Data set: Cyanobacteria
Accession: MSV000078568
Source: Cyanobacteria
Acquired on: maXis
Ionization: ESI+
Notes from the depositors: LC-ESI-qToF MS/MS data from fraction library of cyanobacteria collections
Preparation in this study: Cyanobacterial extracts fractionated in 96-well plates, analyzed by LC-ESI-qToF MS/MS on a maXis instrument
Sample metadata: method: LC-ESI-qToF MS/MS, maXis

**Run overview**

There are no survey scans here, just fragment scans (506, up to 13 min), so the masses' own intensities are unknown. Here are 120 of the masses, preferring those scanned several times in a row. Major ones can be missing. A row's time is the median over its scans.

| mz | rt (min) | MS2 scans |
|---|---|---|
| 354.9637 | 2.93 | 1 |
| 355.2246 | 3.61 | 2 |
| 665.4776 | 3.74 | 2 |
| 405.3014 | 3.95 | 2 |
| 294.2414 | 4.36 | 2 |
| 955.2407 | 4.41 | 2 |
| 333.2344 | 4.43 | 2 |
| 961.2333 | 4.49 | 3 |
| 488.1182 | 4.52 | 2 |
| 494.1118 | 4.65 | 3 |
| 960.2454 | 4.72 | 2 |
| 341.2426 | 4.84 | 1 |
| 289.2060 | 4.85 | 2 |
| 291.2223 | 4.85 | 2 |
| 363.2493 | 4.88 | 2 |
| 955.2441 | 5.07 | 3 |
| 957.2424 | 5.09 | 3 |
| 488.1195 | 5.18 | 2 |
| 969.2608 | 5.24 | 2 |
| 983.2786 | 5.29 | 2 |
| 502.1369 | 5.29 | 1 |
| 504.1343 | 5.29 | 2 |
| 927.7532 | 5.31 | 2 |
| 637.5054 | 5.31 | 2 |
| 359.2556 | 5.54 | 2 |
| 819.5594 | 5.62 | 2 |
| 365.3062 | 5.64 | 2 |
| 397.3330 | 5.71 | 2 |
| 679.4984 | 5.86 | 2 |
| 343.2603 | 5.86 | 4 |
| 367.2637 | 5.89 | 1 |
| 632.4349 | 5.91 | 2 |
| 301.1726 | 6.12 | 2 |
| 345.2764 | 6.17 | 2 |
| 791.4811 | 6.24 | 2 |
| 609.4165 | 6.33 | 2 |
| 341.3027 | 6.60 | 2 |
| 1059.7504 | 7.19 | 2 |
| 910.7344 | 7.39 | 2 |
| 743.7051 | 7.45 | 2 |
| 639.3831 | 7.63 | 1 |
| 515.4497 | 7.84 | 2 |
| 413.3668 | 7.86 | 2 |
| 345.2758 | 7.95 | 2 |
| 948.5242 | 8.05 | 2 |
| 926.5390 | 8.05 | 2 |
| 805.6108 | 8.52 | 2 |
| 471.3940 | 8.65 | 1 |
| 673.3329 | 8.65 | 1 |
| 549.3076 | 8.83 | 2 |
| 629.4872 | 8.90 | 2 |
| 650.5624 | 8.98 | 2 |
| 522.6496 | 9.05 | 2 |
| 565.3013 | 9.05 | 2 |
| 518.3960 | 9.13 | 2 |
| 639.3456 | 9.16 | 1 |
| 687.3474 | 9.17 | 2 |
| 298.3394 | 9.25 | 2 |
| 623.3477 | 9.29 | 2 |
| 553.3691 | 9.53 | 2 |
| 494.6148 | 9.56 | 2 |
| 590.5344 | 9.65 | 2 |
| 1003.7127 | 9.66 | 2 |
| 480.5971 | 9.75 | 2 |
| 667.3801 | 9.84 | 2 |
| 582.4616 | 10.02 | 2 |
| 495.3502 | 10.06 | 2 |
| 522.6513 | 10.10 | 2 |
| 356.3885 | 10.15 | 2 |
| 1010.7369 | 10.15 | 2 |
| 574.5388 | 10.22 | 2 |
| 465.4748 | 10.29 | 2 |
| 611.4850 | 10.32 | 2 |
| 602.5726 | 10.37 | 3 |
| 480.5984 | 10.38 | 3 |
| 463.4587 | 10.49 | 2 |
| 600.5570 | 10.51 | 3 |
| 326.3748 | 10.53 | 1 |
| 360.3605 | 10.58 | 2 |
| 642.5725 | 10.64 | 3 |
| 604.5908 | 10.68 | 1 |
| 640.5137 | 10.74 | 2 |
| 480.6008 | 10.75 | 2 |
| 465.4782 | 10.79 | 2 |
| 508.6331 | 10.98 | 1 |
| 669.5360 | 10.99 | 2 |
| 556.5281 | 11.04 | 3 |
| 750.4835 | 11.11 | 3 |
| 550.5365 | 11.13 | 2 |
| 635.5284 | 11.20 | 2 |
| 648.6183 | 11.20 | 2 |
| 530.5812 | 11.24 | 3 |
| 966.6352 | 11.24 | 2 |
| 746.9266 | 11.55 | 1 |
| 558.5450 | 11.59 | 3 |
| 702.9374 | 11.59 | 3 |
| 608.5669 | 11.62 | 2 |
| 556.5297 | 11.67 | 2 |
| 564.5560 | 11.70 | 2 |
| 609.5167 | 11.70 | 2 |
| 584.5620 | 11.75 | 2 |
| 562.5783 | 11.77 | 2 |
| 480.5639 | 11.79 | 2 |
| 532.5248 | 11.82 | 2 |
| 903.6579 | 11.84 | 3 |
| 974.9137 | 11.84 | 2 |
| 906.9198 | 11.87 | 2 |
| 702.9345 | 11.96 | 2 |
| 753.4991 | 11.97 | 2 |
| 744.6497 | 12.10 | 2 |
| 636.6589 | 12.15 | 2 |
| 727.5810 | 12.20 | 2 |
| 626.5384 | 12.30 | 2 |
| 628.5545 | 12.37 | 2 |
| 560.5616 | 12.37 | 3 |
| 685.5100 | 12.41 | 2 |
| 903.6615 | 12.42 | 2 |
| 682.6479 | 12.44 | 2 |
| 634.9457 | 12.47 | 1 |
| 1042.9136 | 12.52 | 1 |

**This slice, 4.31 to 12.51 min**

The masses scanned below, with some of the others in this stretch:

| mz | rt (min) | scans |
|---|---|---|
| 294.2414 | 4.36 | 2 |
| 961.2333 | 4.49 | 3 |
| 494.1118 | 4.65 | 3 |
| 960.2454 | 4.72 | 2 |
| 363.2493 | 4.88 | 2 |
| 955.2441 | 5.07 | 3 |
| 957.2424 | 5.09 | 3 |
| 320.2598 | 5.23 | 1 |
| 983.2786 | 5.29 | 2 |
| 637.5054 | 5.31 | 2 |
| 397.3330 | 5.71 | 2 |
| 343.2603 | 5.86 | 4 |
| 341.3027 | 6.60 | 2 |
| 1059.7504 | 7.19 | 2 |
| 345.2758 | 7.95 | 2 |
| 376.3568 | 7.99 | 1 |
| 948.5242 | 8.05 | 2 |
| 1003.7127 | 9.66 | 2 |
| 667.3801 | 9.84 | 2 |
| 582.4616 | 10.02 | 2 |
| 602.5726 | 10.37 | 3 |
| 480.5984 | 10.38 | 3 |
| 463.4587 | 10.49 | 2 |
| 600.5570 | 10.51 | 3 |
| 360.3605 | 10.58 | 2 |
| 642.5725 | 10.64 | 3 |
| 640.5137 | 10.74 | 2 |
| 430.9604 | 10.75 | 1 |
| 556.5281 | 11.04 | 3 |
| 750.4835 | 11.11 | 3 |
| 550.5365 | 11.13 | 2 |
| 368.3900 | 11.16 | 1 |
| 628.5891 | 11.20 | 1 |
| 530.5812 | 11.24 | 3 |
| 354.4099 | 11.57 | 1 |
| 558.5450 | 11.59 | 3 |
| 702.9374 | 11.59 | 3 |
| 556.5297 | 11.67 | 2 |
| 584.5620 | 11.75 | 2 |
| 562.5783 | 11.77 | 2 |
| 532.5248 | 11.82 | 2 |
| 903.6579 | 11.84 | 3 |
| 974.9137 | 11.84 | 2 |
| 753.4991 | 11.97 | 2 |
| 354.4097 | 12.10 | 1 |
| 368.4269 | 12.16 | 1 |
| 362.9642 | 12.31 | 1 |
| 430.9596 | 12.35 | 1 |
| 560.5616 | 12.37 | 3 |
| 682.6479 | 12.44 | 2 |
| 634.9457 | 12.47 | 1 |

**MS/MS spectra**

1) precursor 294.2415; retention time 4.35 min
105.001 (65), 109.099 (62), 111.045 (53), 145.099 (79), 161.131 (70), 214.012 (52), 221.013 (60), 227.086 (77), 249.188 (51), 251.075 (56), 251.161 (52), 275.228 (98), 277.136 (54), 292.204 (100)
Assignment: Ion formula probably C18H32NO2+.

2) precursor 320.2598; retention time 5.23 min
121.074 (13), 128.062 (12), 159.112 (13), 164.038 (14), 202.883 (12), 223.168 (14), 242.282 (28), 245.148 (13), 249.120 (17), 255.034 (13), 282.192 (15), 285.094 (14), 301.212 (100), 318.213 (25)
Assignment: Ion formula probably C20H34NO2+. This scan alone may not settle the call.

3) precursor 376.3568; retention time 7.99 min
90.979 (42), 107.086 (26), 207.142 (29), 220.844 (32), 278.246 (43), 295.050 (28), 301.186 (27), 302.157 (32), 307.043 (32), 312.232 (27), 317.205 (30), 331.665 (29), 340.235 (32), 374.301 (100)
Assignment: Ion formula probably C23H47NNaO+. Another ion of the same compound would help confirm this.

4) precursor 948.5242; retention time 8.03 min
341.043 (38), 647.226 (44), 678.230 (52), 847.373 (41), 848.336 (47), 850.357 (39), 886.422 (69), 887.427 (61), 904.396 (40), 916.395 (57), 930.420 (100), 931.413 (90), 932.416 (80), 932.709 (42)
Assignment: Ion formula probably C46H86Cl4N3O8+. Another ion of the same compound would help confirm this.

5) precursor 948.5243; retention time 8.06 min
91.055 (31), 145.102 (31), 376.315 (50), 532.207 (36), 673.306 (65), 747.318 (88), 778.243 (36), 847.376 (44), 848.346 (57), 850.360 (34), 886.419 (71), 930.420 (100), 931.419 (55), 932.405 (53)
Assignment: Ion formula probably C46H86Cl4N3O8+. Another ion of the same compound would help confirm this. (p = 0.81).
Peak formulas, by exact mass: 91.055: C7H7+; 145.102: C11H13+; 376.315: C19H42N3O4+

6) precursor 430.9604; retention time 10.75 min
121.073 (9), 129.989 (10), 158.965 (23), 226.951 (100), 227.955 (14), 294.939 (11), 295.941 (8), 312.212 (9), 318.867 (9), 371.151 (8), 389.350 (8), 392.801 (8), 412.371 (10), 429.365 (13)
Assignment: Likely inorganic or metal-containing ion. This scan alone may not settle the call. (p = 0.74)

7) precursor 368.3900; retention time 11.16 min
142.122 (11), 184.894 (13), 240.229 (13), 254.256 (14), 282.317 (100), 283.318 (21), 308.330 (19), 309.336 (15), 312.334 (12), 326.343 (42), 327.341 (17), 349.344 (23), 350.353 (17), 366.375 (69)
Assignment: Ion formula probably C24H50NO+. This scan alone may not settle the call. (p = 0.57).
Peak formulas, by exact mass: 142.122: C8H16NO+; 282.317: C19H40N+ (C5H10O lost); 308.330: C21H42N+ (C3H8O lost); 326.343: C21H44NO+ (C3H6 lost)

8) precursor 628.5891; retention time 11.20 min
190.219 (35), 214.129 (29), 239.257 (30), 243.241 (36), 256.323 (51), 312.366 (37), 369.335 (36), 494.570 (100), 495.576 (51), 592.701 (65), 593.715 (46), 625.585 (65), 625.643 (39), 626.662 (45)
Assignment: Ion formula probably C38H78NO5+.

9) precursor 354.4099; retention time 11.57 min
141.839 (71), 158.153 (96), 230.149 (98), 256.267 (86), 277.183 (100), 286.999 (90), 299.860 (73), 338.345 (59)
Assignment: Ion formula probably C24H52N+.

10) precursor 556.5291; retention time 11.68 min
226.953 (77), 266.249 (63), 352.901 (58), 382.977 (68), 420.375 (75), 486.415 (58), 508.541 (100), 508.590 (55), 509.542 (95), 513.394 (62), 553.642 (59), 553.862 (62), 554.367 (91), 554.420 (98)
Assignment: Ion formula probably C34H70NO4+.

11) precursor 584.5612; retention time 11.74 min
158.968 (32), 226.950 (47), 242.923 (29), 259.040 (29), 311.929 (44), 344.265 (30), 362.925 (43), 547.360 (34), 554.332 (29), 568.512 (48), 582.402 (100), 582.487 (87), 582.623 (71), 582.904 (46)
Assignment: Ion formula probably C36H74NO4+.

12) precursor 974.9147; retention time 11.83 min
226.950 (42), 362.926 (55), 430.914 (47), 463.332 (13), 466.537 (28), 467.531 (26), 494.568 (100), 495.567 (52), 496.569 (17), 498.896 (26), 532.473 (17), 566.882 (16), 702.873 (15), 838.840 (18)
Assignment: Ion formula probably C62H120NO6+. Some main peaks are unassigned, so the spectrum may be mixed.

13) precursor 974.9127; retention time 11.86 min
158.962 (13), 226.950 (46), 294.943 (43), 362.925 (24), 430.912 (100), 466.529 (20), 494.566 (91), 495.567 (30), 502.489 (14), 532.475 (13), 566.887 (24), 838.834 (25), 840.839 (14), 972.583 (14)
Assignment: Ion formula probably C62H120NO6+. Some main peaks are unassigned, so the spectrum may be mixed.

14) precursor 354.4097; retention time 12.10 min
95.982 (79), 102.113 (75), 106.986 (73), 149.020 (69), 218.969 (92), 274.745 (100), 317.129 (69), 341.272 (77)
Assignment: Ion formula probably C24H52N+. Some main peaks are unassigned, so the spectrum may be mixed.

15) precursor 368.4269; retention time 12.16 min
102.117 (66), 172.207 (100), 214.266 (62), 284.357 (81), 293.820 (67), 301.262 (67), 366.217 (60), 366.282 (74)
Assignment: Ion formula probably C25H54N+. Some main peaks are unassigned, so the spectrum may be mixed.

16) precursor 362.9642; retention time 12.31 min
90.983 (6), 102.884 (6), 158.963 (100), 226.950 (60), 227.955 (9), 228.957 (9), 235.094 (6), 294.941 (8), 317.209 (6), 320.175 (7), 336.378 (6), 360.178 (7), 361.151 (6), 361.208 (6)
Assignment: Likely inorganic or metal-containing ion. (p = 0.80)

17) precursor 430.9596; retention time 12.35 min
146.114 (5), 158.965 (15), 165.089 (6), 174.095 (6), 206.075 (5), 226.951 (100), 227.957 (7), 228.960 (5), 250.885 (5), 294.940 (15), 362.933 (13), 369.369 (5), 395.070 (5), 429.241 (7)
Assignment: Likely inorganic or metal-containing ion. (p = 0.80)

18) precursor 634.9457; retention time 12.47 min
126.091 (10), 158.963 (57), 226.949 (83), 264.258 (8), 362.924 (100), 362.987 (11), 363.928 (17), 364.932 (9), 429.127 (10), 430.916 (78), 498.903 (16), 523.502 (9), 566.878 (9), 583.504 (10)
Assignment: Likely inorganic or metal-containing ion. (p = 0.80)

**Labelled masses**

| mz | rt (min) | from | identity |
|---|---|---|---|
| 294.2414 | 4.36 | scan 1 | tentatively C18H32NO2+ |
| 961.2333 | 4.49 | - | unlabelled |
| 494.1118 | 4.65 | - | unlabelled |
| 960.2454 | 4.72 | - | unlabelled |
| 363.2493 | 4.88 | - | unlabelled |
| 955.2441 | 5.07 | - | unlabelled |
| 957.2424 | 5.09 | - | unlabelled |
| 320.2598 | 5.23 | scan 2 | tentatively C20H34NO2+ |
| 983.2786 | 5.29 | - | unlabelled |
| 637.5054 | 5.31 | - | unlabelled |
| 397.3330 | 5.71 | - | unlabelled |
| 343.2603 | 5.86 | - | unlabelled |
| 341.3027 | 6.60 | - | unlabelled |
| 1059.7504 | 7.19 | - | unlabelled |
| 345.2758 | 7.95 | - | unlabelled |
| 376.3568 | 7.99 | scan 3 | tentatively C23H47NNaO+ |
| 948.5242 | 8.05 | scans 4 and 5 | tentatively C46H86Cl4N3O8+ |
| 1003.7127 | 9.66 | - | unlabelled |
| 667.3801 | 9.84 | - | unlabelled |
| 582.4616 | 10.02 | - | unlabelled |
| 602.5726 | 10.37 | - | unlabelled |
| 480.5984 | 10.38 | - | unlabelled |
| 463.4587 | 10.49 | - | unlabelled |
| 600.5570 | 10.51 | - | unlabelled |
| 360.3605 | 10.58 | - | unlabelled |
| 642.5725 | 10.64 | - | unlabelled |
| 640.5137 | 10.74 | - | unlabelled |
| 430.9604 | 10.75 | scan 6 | probably an inorganic or metal-containing ion |
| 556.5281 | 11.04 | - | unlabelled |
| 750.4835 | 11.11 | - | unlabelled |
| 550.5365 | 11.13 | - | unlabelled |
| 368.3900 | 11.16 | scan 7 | tentatively C24H50NO+ |
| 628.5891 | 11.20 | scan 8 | tentatively C38H78NO5+ |
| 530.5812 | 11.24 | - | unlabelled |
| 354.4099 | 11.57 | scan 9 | tentatively C24H52N+ |
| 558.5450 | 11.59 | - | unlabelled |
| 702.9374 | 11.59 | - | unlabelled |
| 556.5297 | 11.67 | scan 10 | tentatively C34H70NO4+ |
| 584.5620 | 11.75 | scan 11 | tentatively C36H74NO4+ |
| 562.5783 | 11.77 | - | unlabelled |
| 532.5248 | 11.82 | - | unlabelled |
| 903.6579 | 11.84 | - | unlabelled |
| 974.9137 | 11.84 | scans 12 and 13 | tentatively C62H120NO6+ (the spectrum may be mixed) |
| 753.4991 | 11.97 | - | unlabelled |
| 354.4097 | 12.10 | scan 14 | tentatively C24H52N+ (the spectrum may be mixed) |
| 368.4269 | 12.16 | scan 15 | tentatively C25H54N+ (the spectrum may be mixed) |
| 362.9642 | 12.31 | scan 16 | probably an inorganic or metal-containing ion |
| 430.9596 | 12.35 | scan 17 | probably an inorganic or metal-containing ion |
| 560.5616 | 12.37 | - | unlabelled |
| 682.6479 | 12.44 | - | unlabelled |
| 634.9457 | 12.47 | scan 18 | probably an inorganic or metal-containing ion |